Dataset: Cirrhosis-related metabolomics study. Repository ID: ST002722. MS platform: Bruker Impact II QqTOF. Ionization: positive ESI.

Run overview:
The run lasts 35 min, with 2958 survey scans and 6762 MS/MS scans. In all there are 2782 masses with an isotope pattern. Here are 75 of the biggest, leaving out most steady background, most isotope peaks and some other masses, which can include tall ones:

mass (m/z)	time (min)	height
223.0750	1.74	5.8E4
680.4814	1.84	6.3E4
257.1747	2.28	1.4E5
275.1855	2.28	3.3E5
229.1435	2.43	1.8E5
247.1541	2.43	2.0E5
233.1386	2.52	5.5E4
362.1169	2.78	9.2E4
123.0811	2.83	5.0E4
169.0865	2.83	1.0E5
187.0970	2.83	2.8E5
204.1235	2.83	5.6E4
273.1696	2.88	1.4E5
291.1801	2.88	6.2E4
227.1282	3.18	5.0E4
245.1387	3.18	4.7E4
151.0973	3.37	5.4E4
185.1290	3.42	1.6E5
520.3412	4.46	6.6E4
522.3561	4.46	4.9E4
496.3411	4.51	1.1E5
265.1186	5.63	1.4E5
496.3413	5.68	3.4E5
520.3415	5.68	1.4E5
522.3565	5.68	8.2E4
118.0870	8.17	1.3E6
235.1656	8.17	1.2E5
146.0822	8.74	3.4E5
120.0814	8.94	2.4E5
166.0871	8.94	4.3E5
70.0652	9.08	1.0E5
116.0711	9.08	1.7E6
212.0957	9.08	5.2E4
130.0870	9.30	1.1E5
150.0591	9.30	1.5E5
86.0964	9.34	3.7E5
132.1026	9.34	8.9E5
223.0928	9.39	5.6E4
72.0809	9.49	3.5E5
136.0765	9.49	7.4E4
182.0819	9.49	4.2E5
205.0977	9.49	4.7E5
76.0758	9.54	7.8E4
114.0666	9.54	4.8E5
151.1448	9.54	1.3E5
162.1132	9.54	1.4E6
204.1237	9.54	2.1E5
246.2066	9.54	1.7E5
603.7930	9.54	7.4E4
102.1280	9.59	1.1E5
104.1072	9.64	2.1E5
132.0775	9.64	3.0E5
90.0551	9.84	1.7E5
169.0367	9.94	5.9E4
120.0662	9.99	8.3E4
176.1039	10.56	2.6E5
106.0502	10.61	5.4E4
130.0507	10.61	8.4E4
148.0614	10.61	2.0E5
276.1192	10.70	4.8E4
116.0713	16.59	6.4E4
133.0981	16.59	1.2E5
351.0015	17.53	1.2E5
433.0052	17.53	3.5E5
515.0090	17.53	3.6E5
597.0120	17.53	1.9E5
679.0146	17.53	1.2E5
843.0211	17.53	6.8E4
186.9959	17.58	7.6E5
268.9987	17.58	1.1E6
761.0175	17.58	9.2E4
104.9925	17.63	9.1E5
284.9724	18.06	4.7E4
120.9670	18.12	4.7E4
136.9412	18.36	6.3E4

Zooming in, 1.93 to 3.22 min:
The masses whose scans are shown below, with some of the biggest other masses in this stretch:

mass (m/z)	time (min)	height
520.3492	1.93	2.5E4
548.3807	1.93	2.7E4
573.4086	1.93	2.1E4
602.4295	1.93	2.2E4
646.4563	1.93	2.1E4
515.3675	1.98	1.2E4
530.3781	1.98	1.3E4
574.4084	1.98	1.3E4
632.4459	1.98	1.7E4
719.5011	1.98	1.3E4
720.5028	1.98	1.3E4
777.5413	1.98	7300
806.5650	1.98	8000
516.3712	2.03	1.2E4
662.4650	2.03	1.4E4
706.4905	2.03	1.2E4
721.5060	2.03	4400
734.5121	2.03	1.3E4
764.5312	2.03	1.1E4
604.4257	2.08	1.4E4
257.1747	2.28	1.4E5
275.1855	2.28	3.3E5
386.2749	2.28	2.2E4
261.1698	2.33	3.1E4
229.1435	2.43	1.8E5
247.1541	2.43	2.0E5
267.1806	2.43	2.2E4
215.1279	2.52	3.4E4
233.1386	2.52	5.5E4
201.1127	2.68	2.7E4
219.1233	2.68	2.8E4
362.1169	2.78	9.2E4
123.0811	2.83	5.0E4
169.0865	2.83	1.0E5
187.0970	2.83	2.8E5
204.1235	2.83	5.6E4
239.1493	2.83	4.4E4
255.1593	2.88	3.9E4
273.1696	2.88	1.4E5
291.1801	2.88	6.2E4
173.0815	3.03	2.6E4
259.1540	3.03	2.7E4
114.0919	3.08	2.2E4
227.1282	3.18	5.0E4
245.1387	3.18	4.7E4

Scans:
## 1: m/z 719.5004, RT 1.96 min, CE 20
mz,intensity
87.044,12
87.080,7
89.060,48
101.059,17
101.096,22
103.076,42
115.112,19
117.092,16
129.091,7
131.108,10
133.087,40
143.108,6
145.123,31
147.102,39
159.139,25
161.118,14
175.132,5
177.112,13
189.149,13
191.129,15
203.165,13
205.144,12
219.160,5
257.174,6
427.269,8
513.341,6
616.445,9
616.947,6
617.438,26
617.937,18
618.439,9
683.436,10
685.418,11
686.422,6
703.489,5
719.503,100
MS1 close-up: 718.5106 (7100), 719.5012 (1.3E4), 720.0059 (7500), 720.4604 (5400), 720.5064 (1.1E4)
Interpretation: Likely multiply charged ion. Another ion of the same compound would help confirm this. The spectrum may be mixed.

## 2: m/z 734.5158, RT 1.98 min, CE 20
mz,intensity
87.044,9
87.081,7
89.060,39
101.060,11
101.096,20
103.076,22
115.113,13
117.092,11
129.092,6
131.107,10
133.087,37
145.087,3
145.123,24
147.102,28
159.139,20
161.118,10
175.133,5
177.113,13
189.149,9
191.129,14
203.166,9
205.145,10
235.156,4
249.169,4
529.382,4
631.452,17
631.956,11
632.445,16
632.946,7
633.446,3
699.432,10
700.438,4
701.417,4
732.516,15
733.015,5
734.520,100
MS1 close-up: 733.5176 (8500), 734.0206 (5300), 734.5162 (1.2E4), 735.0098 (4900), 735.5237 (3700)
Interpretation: By mass alone: 89.060 C4H9O2+, 87.044 C4H7O2+. Often a marker: 89.060 (polyethylene glycol unit); isomers are possible. Ranked ion formulas (unconfirmed): C42H72NO9+ 0.10. The spectrum may be mixed.

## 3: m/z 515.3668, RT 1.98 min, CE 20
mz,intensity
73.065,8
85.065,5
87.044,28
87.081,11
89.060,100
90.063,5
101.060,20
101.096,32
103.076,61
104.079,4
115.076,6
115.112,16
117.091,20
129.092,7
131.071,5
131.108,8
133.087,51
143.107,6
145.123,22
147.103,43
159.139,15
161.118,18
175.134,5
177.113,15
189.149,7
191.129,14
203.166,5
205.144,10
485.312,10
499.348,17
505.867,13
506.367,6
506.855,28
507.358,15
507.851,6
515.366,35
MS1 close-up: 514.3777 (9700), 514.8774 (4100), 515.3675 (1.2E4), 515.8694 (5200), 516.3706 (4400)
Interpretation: Likely multiply charged ion. Another ion of the same compound would help confirm this. The spectrum may be mixed.

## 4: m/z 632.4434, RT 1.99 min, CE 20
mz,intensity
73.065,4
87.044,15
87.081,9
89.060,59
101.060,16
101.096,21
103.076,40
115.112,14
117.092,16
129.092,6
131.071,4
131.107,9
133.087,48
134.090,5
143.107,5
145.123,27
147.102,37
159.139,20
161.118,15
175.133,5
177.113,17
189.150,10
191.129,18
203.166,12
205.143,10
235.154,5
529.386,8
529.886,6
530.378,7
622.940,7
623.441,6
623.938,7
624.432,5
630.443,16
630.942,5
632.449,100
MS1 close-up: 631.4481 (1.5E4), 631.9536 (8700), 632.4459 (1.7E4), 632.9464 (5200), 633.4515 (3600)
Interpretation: By mass alone: 89.060 C4H9O2+, 87.044 C4H7O2+. Often a marker: 89.060 (polyethylene glycol unit); isomers are possible. The spectrum may be mixed.

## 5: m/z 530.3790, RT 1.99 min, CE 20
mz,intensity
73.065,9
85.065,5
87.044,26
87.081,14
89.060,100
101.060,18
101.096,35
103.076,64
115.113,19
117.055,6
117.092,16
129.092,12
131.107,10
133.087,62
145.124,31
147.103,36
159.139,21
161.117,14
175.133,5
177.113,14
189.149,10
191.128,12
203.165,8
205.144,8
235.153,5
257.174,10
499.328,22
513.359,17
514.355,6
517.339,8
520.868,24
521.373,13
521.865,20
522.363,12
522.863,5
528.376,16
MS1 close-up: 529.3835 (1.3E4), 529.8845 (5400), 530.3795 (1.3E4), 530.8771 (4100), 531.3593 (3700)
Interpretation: By mass alone: 89.060 C4H9O2+, 87.044 C4H7O2+. Often a marker: 89.060 (polyethylene glycol unit); isomers are possible. The spectrum may be mixed.

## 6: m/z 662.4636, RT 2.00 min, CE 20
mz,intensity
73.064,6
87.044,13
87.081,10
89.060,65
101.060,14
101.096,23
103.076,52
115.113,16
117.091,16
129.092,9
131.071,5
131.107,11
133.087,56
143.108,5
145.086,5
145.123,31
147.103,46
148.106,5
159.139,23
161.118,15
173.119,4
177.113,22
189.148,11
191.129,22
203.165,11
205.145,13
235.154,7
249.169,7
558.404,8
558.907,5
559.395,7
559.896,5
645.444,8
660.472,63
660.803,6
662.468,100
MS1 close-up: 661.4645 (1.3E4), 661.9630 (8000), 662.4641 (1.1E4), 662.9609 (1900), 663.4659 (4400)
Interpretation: Tentative composition C31H68NO13+. A better scan would help confirm this. The spectrum may be mixed.
Fragment ions:
m/z 73.064 C4H9O+
m/z 87.044 C4H7O2+
m/z 87.081 C5H11O+
m/z 89.060 C4H9O2+
m/z 101.060 C5H9O2+
m/z 101.096 C6H13O+
m/z 103.076 C5H11O2+
m/z 115.113 C7H15O+
m/z 117.091 C6H13O2+
m/z 129.092 C7H13O2+
m/z 131.071 C6H11O3+
m/z 131.107 C7H15O2+
m/z 133.087 C6H13O3+
m/z 143.108 C8H15O2+
m/z 145.086 C7H13O3+
m/z 145.123 C8H17O2+
m/z 147.103 C7H15O3+
m/z 159.139 C9H19O2+
m/z 161.118 C8H17O3+
m/z 173.119 C9H17O3+
m/z 177.113 C8H17O4+
m/z 189.148 C10H21O3+
m/z 191.129 C9H19O4+
m/z 203.165 C11H23O3+
m/z 205.145 C10H21O4+
m/z 235.154 C11H23O5+
m/z 249.169 C12H25O5+
m/z 558.404 C30H56NO8+
m/z 645.444 C31H65O13+
m/z 662.468 C31H68NO13+ (precursor)

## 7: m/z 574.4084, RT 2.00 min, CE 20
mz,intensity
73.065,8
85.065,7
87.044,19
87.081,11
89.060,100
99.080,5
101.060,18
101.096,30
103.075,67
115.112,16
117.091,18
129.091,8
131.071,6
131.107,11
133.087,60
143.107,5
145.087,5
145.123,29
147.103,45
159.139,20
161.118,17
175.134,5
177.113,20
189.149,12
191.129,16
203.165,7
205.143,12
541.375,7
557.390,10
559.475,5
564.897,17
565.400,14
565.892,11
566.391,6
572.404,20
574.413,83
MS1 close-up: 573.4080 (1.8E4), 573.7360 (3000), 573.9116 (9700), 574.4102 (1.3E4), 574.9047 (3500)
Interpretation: By mass alone: 89.060 C4H9O2+, 87.044 C4H7O2+. Often a marker: 89.060 (polyethylene glycol unit); isomers are possible. The spectrum may be mixed.

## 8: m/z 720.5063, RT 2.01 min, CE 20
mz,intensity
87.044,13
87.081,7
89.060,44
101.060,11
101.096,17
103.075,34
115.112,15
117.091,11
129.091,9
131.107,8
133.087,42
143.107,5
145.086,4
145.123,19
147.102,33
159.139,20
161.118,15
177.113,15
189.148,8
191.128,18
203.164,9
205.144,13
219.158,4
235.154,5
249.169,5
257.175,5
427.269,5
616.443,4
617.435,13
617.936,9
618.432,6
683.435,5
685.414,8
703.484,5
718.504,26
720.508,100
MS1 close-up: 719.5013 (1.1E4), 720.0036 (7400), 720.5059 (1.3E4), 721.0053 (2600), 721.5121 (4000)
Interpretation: By mass alone: 89.060 C4H9O2+, 87.044 C4H7O2+. Often a marker: 89.060 (polyethylene glycol unit); isomers are possible. Ranked ion formulas (unconfirmed): C41H70NO9+ 0.24. The spectrum may be mixed.

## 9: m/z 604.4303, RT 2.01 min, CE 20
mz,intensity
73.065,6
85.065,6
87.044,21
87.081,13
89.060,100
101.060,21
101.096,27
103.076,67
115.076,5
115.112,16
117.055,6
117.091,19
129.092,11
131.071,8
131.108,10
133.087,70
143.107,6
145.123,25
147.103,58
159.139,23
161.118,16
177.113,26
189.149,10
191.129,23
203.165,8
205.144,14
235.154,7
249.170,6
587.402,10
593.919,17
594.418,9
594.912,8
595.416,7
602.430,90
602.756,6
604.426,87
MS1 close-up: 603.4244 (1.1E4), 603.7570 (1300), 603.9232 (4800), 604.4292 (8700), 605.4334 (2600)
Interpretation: C28H62NO12+; most likely C28H58O12 as [M+NH4]+. No structure assigned. Likely class: Organooxygen compounds. A better scan would help confirm this.
Fragment ions:
m/z 73.065 C4H9O+
m/z 85.065 C5H9O+
m/z 87.044 C4H7O2+
m/z 87.081 C5H11O+
m/z 89.060 C4H9O2+
m/z 101.060 C5H9O2+
m/z 101.096 C6H13O+
m/z 103.076 C5H11O2+
m/z 115.076 C6H11O2+
m/z 115.112 C7H15O+
m/z 117.055 C5H9O3+
m/z 117.091 C6H13O2+
m/z 129.092 C7H13O2+
m/z 131.071 C6H11O3+
m/z 131.108 C7H15O2+
m/z 133.087 C6H13O3+
m/z 143.107 C8H15O2+
m/z 145.123 C8H17O2+
m/z 147.103 C7H15O3+
m/z 159.139 C9H19O2+
m/z 161.118 C8H17O3+
m/z 177.113 C8H17O4+
m/z 189.149 C10H21O3+
m/z 191.129 C9H19O4+
m/z 203.165 C11H23O3+
m/z 205.144 C10H21O4+
m/z 235.154 C11H23O5+
m/z 249.170 C12H25O5+
m/z 587.402 C28H59O12+
m/z 604.426 C28H62NO12+ (precursor)

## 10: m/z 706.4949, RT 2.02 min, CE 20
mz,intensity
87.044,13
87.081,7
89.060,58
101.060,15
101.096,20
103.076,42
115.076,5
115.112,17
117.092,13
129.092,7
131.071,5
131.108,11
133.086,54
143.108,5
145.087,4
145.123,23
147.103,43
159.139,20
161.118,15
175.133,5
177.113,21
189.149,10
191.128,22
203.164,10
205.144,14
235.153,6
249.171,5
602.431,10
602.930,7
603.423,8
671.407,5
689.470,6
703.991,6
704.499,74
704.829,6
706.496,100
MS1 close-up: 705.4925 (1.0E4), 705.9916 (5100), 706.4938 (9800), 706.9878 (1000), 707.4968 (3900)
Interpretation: Tentative composition C33H72NO14+.
Fragment ions:
m/z 87.044 C4H7O2+
m/z 87.081 C5H11O+
m/z 89.060 C4H9O2+
m/z 101.060 C5H9O2+
m/z 101.096 C6H13O+
m/z 103.076 C5H11O2+
m/z 115.076 C6H11O2+
m/z 115.112 C7H15O+
m/z 117.092 C6H13O2+
m/z 129.092 C7H13O2+
m/z 131.071 C6H11O3+
m/z 131.108 C7H15O2+
m/z 133.086 C6H13O3+
m/z 143.108 C8H15O2+
m/z 145.087 C7H13O3+
m/z 145.123 C8H17O2+
m/z 147.103 C7H15O3+
m/z 159.139 C9H19O2+
m/z 161.118 C8H17O3+
m/z 175.133 C9H19O3+
m/z 177.113 C8H17O4+
m/z 189.149 C10H21O3+
m/z 191.128 C9H19O4+
m/z 203.164 C11H23O3+
m/z 205.144 C10H21O4+
m/z 235.153 C11H23O5+
m/z 249.171 C12H25O5+
m/z 602.431 C32H60NO9+
m/z 689.470 C33H69O14+
m/z 706.496 C33H72NO14+ (precursor)

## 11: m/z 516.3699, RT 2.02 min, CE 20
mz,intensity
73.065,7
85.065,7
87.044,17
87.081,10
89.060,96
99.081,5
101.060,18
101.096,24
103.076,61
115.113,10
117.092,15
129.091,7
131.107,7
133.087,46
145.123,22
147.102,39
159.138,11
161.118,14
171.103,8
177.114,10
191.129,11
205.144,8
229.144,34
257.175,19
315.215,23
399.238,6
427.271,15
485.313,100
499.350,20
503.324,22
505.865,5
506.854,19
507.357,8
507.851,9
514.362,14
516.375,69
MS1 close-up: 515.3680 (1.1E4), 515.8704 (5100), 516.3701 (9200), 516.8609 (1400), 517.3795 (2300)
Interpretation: By mass alone: 89.060 C4H9O2+, 87.044 C4H7O2+. Often a marker: 89.060 (polyethylene glycol unit); isomers are possible.

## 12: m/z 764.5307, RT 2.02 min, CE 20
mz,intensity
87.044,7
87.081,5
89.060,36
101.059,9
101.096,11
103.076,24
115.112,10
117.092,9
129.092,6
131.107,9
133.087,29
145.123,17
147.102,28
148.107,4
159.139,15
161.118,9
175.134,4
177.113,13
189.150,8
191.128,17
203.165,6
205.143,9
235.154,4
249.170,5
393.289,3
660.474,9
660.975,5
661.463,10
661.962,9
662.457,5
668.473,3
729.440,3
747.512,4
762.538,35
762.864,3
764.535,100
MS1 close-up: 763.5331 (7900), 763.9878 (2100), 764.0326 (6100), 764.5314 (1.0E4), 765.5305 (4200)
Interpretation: By mass alone: 89.060 C4H9O2+, 87.044 C4H7O2+. Often a marker: 89.060 (polyethylene glycol unit); isomers are possible. The spectrum may be mixed.

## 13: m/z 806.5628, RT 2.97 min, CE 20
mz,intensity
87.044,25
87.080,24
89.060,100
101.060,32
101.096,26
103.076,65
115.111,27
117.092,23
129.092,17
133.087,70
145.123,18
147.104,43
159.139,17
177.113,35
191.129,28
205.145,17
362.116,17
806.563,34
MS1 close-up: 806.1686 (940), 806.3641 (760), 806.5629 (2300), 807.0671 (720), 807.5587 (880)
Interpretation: By mass alone: 89.060 C4H9O2+, 87.044 C4H7O2+. Often a marker: 89.060 (polyethylene glycol unit); isomers are possible. The spectrum may be mixed.

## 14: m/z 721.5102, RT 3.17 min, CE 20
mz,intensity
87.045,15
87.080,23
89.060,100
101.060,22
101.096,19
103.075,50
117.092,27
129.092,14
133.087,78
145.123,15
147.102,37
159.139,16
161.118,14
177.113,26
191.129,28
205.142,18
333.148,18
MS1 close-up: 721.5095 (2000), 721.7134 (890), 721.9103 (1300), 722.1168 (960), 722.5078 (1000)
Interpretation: By mass alone: 89.060 C4H9O2+, 87.045 C4H7O2+. Often a marker: 89.060 (polyethylene glycol unit); isomers are possible. Ranked ion formulas (unconfirmed): C38H73O12+ 0.24. The spectrum may be mixed.

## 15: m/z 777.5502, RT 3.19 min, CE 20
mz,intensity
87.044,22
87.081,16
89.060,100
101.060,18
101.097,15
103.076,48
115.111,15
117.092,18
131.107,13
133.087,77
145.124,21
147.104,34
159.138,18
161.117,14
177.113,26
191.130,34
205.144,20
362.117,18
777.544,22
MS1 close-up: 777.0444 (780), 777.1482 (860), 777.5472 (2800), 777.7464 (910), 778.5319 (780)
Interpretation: By mass alone: 89.060 C4H9O2+, 87.044 C4H7O2+. Often a marker: 89.060 (polyethylene glycol unit); isomers are possible. The spectrum may be mixed.

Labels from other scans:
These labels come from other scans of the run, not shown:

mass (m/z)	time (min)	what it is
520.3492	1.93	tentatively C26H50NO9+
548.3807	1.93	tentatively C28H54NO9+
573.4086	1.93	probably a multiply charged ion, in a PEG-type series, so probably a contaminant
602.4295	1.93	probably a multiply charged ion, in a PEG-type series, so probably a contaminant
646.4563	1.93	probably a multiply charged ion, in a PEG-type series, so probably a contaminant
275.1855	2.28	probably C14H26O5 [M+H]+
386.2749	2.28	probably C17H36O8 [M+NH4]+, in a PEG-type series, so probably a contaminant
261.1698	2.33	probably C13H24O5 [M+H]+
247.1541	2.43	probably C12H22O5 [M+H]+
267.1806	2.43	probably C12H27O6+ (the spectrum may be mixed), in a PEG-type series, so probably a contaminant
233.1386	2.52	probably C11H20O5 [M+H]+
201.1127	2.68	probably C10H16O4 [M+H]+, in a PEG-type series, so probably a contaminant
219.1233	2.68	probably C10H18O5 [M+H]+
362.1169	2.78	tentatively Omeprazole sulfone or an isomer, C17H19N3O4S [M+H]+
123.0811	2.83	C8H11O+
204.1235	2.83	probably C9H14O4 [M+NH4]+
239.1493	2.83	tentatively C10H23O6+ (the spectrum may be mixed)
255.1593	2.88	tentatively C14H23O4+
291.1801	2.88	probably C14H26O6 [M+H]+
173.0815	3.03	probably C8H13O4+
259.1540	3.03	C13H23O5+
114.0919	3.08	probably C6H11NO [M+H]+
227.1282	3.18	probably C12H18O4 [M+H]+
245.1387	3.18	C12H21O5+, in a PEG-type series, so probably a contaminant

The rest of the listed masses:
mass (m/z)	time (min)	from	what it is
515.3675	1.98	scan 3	probably a multiply charged ion, in a PEG-type series, so probably a contaminant
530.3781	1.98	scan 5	unassigned
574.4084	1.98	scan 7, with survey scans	probably an isotope peak of 573.4086
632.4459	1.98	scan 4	unassigned
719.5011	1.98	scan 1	probably a multiply charged ion, in a PEG-type series, so probably a contaminant
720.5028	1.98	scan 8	unassigned
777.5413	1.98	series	probably an ethoxylated polymer, in a series with steps of C2H4O
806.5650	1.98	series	probably an ethoxylated polymer, in a series with steps of C2H4O
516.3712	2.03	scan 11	unassigned
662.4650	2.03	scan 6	tentatively C31H68NO13+ (the spectrum may be mixed)
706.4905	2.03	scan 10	tentatively C33H72NO14+
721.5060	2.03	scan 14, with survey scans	probably an isotope peak of 720.5028
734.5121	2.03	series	probably an ethoxylated polymer, in a series with steps of C2H4O
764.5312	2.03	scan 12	unassigned
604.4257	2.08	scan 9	probably C28H58O12 [M+NH4]+
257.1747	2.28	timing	probably [M+H-H2O]+ of the molecule that gives 275.1855 (C14H26O5)
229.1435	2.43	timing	probably [M+H-H2O]+ of the molecule that gives 247.1541 (C12H22O5)
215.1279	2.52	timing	probably [M+H-H2O]+ of the molecule that gives 233.1386 (C11H20O5)
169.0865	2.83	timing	probably [M+H-H2O]+ of the molecule that gives 204.1235 (C9H14O4)
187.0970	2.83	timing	probably [M+H]+ of the molecule that gives 204.1235 (C9H14O4)
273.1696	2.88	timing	probably [M+H-H2O]+ of the molecule that gives 291.1801 (C14H26O6)

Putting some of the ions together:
- At 2.28 min, 2 masses probably come from one molecule, C14H26O5: 275.1855 [M+H]+ and 257.1747 [M+H-H2O]+.
- At 2.43 min, 2 masses probably come from one molecule, C12H22O5: 247.1541 [M+H]+ and 229.1435 [M+H-H2O]+.
- At 2.52 min, 2 masses probably come from one molecule, C11H20O5: 233.1386 [M+H]+ and 215.1279 [M+H-H2O]+.
- At 2.83 min, 3 masses probably come from one molecule, C9H14O4: 204.1235 [M+NH4]+, 187.0970 [M+H]+ and 169.0865 [M+H-H2O]+.
- At 2.88 min, 2 masses probably come from one molecule, C14H26O6: 291.1801 [M+H]+ and 273.1696 [M+H-H2O]+.